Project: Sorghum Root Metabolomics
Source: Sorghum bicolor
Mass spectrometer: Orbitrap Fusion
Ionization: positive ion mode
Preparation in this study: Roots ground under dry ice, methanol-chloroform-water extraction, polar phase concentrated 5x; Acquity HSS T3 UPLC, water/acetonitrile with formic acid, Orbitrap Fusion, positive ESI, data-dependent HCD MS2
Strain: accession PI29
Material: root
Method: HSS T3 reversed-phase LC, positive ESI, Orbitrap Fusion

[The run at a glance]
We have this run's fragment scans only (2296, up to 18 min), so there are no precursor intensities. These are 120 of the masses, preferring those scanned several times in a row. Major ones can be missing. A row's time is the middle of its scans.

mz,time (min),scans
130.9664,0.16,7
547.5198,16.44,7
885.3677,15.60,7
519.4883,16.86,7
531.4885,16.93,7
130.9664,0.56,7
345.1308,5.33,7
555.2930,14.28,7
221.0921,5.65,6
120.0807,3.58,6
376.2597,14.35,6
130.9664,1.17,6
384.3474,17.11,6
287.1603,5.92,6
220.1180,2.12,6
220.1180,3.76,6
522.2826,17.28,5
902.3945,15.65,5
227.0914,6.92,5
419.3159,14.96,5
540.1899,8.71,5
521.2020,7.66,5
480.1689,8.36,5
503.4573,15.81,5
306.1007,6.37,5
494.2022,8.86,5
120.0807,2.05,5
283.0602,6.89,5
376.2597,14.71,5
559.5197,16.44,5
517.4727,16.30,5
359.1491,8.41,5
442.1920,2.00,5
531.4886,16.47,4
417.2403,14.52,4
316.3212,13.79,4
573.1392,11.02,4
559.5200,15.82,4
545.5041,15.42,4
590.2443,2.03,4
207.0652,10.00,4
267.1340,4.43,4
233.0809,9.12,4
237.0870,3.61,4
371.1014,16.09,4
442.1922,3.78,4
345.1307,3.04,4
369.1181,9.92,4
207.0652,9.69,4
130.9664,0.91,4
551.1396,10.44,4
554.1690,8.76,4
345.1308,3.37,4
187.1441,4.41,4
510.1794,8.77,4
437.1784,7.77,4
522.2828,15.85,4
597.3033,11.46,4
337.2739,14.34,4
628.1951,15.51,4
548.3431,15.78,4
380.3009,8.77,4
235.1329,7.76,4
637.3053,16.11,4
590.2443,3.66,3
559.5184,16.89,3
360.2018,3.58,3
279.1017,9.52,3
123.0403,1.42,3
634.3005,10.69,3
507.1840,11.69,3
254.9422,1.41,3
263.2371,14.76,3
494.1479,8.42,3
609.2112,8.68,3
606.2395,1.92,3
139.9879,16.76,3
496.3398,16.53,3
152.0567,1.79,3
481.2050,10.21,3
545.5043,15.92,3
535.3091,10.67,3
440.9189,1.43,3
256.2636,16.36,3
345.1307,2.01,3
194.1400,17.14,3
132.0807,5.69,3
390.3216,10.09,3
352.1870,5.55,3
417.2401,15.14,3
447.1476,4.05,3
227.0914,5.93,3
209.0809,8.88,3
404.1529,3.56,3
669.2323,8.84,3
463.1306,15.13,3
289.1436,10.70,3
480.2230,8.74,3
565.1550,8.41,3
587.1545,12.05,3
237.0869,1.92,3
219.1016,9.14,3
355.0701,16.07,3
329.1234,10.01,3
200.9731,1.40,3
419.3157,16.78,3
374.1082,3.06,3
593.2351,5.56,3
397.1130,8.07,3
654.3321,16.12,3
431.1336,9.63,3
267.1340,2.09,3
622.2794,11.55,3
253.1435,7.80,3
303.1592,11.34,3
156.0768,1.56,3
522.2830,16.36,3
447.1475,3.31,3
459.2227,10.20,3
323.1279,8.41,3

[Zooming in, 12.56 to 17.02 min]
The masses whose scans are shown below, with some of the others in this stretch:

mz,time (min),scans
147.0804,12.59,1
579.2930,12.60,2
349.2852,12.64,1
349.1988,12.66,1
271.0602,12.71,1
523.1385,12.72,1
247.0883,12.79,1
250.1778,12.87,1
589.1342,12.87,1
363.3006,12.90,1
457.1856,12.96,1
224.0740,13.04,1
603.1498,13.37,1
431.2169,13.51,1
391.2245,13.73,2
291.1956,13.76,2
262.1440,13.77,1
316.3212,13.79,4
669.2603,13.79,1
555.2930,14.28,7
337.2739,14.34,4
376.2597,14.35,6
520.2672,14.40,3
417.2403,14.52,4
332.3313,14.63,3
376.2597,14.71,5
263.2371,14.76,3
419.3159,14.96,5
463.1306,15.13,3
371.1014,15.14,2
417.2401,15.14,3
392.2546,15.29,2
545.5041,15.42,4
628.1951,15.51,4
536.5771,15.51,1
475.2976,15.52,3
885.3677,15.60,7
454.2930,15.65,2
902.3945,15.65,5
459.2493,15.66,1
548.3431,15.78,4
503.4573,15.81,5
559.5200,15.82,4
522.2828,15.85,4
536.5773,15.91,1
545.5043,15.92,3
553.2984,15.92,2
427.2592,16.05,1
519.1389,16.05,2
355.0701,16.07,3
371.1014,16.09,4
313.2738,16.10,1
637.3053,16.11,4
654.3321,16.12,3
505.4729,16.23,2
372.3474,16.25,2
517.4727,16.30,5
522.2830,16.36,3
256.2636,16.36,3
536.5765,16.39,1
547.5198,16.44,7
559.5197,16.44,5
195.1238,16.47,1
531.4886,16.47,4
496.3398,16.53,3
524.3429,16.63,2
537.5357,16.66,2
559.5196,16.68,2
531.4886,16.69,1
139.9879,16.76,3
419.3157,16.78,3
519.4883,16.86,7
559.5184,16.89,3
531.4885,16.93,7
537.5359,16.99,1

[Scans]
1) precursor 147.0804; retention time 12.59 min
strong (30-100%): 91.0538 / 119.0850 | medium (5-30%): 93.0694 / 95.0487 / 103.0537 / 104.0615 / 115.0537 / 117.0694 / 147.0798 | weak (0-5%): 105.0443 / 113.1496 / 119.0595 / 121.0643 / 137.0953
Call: [M+H-H2O]+ of C10H12O2; best candidate, uncertain: 2,4,6-trimethylbenzoic acid, Cc1cc(C)c(C(=O)O)c(C)c1. Likely class: Benzene and substituted derivatives.
Peak formulas, by exact mass: 147.0798 = C10H11O+ precursor; 119.0850 = C9H11+ loss of CO; 117.0694 = C9H9+ loss of CH2O; 115.0537 = C9H7+ loss of CH4O; 104.0615 = C8H8+•; 103.0537 = C8H7+ loss of C2H4O; 95.0487 = C6H7O+ loss of C4H4; 93.0694 = C7H9+ loss of C3H2O; 91.0538 = C7H7+ loss of C3H4O
Candidates for C10H12O2 [M+H-H2O]+, with the chance of each: 2,4,6-trimethylbenzoic acid, Cc1cc(C)c(C(=O)O)c(C)c1: 53%; other: 47%

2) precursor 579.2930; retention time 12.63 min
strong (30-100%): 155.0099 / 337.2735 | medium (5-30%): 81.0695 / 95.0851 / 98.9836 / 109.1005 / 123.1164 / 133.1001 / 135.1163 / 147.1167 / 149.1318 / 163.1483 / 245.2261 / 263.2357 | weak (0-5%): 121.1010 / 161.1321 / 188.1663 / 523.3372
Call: Tentative composition C27H48O11P+. Likely class: Glycerophospholipids.
Peak formulas, by exact mass: 337.2735 = C21H37O3+; 263.2357 = C18H31O+; 245.2261 = C18H29+; 163.1483 = C12H19+; 161.1321 = C12H17+; 155.0099 = C3H8O5P+; 149.1318 = C11H17+; 147.1167 = C11H15+; 135.1163 = C10H15+; 133.1001 = C10H13+; 123.1164 = C9H15+; 121.1010 = C9H13+; 109.1005 = C8H13+; 98.9836 = H4O4P+; 95.0851 = C7H11+; 81.0695 = C6H9+

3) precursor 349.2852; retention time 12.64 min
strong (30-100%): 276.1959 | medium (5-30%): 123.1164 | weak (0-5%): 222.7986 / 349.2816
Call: Ion C21H37N2O2+, likely [M+H]+ of C21H36N2O2; structure open.

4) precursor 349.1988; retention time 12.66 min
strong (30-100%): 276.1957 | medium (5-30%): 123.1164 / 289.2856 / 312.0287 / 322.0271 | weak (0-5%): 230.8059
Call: The ion is C18H30NaO5+. This ion alone may not settle the call.

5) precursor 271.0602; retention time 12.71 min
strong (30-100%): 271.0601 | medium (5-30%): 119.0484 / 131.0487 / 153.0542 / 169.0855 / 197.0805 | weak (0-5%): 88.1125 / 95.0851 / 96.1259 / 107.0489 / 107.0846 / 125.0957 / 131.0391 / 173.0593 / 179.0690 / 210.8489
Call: Tentative composition C15H11O5+.

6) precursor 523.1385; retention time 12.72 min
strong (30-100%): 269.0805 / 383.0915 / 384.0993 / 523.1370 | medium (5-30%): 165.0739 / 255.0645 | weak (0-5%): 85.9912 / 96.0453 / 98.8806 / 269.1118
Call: Tentative composition C31H23O8+.

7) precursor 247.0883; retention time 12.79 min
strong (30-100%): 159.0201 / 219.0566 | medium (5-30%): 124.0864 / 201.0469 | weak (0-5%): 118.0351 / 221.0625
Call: [M+H]+ of C14H15O2P; best candidate, uncertain: ethyl diphenylphosphinate, CCOP(=O)(c1ccccc1)c1ccccc1. Likely class: Benzene and substituted derivatives.
Peak formulas, by exact mass: 219.0566 = C12H12O2P+ loss of C2H4
Candidates for C14H15O2P [M+H]+, with the chance of each: ethyl diphenylphosphinate, CCOP(=O)(c1ccccc1)c1ccccc1: 54%; other: 46%

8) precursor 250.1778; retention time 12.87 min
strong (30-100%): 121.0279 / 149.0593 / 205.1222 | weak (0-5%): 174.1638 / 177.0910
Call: The ion is C13H25NNaO2+. This ion alone may not settle the call. Much of the strong signal is not assigned to this ion.

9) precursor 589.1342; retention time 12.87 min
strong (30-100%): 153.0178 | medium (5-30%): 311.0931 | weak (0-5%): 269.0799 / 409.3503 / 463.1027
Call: Tentative composition C31H25O12+.
Peak formulas, by exact mass: 153.0178 = C7H5O4+

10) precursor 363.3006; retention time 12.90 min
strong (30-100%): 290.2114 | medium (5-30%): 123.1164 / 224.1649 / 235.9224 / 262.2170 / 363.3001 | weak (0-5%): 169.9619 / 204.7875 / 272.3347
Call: Ion C22H39N2O2+, likely [M+H]+ of C22H38N2O2; structure open.
Peak formulas, by exact mass: 363.3001 = C22H39N2O2+ precursor; 290.2114 = C18H28NO2+ loss of C4H11N; 123.1164 = C9H15+

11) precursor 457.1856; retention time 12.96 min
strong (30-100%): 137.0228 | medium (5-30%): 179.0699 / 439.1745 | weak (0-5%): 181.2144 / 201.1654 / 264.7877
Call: The ion is C25H29O8+.
Peak formulas, by exact mass: 439.1745 = C25H27O7+ loss of H2O; 179.0699 = C10H11O3+; 137.0228 = C7H5O3+

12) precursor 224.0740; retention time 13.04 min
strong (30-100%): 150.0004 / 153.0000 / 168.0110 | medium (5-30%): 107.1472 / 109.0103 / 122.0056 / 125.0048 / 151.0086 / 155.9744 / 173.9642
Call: Ion C11H14NO2S+, likely [M+H]+ of C11H13NO2S; structure open. Likely class: Benzothiazoles.
Peak formulas, by exact mass: 168.0110 = C7H6NO2S+ loss of C4H8; 153.0000 = C7H5O2S+ loss of C4H9N; 150.0004 = C7H4NOS+ loss of C4H10O; 125.0048 = C6H5OS+ loss of C5H9NO; 122.0056 = C6H4NS+; 109.0103 = C6H5S+
Candidates for C11H13NO2S [M+H]+, with the chance of each: 2-butyl-1-oxo-1,2-benzothiazol-3-one, CCCCN1C(=O)c2ccccc2S1=O: 22%; 2-tert-butyl-1-oxo-1,2-benzothiazol-3-one, CC(C)(C)N1C(=O)c2ccccc2S1=O: 5%; other: 73%

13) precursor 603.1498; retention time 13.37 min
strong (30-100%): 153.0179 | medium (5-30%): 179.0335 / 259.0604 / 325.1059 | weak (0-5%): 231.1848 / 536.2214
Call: Tentative composition C32H27O12+.
Peak formulas, by exact mass: 325.1059 = C19H17O5+; 179.0335 = C9H7O4+; 153.0179 = C7H5O4+

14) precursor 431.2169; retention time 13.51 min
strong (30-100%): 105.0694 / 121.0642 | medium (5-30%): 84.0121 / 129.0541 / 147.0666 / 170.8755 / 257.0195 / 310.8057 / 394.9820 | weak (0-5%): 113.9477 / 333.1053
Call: By mass alone: 129.0541 C6H9O3+, 121.0642 C8H9O+, 105.0694 C8H9+. Candidate ion formulas, none certain: C19H37NaO7P+ 0.47.

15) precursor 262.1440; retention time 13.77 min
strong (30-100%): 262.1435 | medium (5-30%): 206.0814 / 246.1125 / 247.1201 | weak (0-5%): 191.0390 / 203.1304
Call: Ion C15H20NO3+, likely [M+H]+ of C15H19NO3; structure open. Likely class: Benzoxazoles.
Peak formulas, by exact mass: 262.1435 = C15H20NO3+ precursor; 247.1201 = C14H17NO3+•; 246.1125 = C14H16NO3+ loss of CH4; 206.0814 = C11H12NO3+ loss of C4H8; 203.1304 = C13H17NO+•

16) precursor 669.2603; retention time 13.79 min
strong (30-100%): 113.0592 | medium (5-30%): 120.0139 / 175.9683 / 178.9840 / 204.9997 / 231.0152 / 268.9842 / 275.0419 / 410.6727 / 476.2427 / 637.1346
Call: Level 4: C36H39F3N2O5S | [M+H]+.
Peak formulas, by exact mass: 275.0419 = C14H6F3N2O+; 178.9840 = C5H3F2NO2S+•; 113.0592 = C6H9O2+

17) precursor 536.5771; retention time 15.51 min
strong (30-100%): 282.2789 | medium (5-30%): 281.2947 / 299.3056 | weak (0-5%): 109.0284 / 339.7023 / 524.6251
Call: Candidate ion formulas, none certain: C36H74NO+ 0.53. Top candidate: [M+H]+ of C36H73NO.

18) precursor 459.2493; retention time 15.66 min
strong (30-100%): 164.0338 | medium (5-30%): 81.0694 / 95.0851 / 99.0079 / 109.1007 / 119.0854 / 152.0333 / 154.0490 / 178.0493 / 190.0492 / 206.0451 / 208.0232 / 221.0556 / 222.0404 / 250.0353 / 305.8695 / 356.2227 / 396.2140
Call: Ion C25H35N2O6+, likely [M+H]+ of C25H34N2O6; structure open.
Peak formulas, by exact mass: 221.0556 = C10H9N2O4+; 208.0232 = C9H6NO5+; 190.0492 = C10H8NO3+; 178.0493 = C9H8NO3+; 164.0338 = C8H6NO3+; 154.0490 = C7H8NO3+; 152.0333 = C7H6NO3+; 119.0854 = C9H11+; 109.1007 = C8H13+; 99.0079 = C4H3O3+; 95.0851 = C7H11+; 81.0694 = C6H9+

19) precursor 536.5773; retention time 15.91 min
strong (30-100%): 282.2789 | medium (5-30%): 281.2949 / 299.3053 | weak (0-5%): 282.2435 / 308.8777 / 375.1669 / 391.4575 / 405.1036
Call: Candidate ion formulas, none certain: C36H74NO+ 0.63. Top candidate: [M+H]+ of C36H73NO.

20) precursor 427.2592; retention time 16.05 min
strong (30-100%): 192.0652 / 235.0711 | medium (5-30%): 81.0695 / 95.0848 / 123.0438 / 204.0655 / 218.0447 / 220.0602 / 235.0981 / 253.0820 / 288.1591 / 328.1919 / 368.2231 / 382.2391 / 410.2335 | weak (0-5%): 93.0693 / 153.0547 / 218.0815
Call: Formula only (level 4): C25H34N2O4, [M+H]+.
Peak formulas, by exact mass: 288.1591 = C17H22NO3+; 235.0711 = C11H11N2O4+; 220.0602 = C11H10NO4+; 218.0447 = C11H8NO4+; 204.0655 = C11H10NO3+; 192.0652 = C10H10NO3+; 153.0547 = C8H9O3+; 123.0438 = C7H7O2+; 95.0848 = C7H11+; 93.0693 = C7H9+; 81.0695 = C6H9+

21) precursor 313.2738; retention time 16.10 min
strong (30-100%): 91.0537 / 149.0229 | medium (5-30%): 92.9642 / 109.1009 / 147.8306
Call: Ion C19H37O3+, likely [M+H]+ of C19H36O3; structure open.
Peak formulas, by exact mass: 109.1009 = C8H13+; 91.0537 = C7H7+

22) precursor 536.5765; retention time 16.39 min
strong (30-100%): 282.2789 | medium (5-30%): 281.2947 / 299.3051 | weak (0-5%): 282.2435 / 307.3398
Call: Tentative composition C36H74NO+.
Peak formulas, by exact mass: 282.2789 = C18H36NO+
Candidates for C36H73NO [M+H]+, with the chance of each: N-octadecyloctadecanamide, CCCCCCCCCCCCCCCCCCNC(=O)CCCCCCCCCCCCCCCCC: 14%; other: 86%

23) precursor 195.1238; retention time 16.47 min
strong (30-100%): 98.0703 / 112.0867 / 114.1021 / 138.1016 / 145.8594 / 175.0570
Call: Tentative composition C9H15N4O+. This ion alone may not settle the call.
Peak formulas, by exact mass: 138.1016 = C7H12N3+ loss of C2H3NO; 114.1021 = C5H12N3+ loss of C4H3NO; 112.0867 = C5H10N3+ loss of C4H5NO; 98.0703 = C4H8N3+ loss of C5H7NO

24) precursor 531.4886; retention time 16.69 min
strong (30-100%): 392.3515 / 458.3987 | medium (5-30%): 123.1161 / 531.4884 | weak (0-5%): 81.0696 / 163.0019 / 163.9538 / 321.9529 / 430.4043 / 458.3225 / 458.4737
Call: Best formula C34H62N2O2 as [M+H]+; not identified further.
Peak formulas, by exact mass: 531.4884 = C34H63N2O2+ precursor; 458.3987 = C30H52NO2+ loss of C4H11N; 392.3515 = C25H46NO2+; 123.1161 = C9H15+

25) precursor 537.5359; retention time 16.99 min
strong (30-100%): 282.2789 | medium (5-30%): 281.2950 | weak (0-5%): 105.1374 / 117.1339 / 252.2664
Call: The ion is C34H69N2O2+.
Peak formulas, by exact mass: 282.2789 = C18H36NO+; 281.2950 = C18H37N2+

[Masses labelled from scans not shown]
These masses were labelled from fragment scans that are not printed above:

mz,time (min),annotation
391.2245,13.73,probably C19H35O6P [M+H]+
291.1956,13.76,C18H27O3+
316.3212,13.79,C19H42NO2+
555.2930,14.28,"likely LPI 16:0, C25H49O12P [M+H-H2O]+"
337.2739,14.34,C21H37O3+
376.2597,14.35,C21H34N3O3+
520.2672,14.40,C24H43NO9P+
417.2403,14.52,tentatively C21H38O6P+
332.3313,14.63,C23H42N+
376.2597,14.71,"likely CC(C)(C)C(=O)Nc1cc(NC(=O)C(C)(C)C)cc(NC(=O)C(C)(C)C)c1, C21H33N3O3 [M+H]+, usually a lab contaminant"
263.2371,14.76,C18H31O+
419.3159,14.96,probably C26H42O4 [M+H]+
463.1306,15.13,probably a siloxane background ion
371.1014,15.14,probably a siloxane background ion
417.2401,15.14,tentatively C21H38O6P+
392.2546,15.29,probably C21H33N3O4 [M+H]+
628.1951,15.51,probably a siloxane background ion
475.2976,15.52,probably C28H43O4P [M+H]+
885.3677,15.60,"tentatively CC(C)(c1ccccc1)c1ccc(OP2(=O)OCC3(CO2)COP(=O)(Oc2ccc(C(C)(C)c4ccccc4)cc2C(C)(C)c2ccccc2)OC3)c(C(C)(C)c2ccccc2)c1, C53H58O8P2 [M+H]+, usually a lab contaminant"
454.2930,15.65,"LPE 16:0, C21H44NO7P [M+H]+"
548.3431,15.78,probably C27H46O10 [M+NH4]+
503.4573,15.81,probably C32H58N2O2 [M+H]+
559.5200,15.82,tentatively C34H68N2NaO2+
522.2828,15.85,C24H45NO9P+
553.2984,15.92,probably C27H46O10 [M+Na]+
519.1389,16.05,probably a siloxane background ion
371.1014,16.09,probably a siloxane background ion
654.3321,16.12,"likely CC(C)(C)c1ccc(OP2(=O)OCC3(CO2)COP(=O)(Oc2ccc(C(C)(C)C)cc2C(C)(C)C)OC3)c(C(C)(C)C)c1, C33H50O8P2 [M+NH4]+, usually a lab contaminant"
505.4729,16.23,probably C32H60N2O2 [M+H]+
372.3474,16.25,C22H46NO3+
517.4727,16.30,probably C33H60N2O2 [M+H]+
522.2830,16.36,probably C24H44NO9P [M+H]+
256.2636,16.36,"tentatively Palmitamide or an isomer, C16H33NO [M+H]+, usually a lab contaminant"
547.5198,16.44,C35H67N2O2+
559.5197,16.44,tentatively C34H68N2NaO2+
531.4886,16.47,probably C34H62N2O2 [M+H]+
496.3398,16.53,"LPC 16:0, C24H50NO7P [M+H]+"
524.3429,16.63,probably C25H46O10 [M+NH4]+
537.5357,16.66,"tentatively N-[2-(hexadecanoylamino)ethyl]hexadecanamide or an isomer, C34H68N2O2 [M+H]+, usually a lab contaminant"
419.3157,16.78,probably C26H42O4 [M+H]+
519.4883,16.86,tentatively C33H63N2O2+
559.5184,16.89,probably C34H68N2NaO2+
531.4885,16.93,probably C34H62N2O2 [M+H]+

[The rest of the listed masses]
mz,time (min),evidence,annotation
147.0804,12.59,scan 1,"tentatively 2,4,6-trimethylbenzoic acid, C10H12O2 [M+H-H2O]+"
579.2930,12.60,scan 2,tentatively C27H48O11P+
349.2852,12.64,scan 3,probably C21H36N2O2 [M+H]+
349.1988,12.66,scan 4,probably C18H30NaO5+
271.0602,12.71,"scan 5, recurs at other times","tentatively C15H11O5+ (perhaps background, or a peak's tail)"
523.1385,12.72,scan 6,tentatively C31H23O8+
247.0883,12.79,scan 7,"tentatively ethyl diphenylphosphinate, C14H15O2P [M+H]+, usually a lab contaminant"
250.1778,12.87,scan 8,probably C13H25NNaO2+ (the spectrum may be mixed)
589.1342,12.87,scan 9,tentatively C31H25O12+
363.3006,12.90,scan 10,probably C22H38N2O2 [M+H]+
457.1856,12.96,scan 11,C25H29O8+
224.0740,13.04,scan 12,probably C11H13NO2S [M+H]+
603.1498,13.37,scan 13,tentatively C32H27O12+
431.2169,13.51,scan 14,unassigned
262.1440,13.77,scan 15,probably C15H19NO3 [M+H]+
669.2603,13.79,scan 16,probably C36H39F3N2O5S [M+H]+
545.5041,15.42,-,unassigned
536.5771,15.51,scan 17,unassigned
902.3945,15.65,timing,"probably [M+NH4]+ of the molecule that gives 885.3677 (C53H58O8P2), usually a lab contaminant"
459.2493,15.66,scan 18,probably C25H34N2O6 [M+H]+
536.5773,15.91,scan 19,unassigned
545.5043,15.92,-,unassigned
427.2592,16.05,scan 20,probably C25H34N2O4 [M+H]+
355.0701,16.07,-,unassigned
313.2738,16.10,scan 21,probably C19H36O3 [M+H]+
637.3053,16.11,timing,"probably [M+H]+ of the molecule that gives 654.3321 (C33H50O8P2), usually a lab contaminant"
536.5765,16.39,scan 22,tentatively C36H74NO+
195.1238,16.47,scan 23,tentatively C9H15N4O+
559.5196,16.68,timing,"probably [M+Na]+ of the molecule that gives 537.5357 (tentatively N-[2-(hexadecanoylamino)ethyl]hexadecanamide or an isomer), usually a lab contaminant"
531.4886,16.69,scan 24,probably C34H62N2O2 [M+H]+
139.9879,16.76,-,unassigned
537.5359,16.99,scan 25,C34H69N2O2+

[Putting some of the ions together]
- At 15.60 min, 2 masses probably come from one molecule, tentatively CC(C)(c1ccccc1)c1ccc(OP2(=O)OCC3(CO2)COP(=O)(Oc2ccc(C(C)(C)c4ccccc4)cc2C(C)(C)c2ccccc2)OC3)c(C(C)(C)c2ccccc2)c1 (C53H58O8P2), usually a lab contaminant: 885.3677 [M+H]+ and 902.3945 [M+NH4]+.
- At 16.12 min, 2 masses probably come from one molecule, likely CC(C)(C)c1ccc(OP2(=O)OCC3(CO2)COP(=O)(Oc2ccc(C(C)(C)C)cc2C(C)(C)C)OC3)c(C(C)(C)C)c1 (C33H50O8P2), usually a lab contaminant: 654.3321 [M+NH4]+ and 637.3053 [M+H]+.
- At 16.66 min, 2 masses probably come from one molecule, tentatively N-[2-(hexadecanoylamino)ethyl]hexadecanamide or an isomer (C34H68N2O2), usually a lab contaminant: 537.5357 [M+H]+ and 559.5196 [M+Na]+.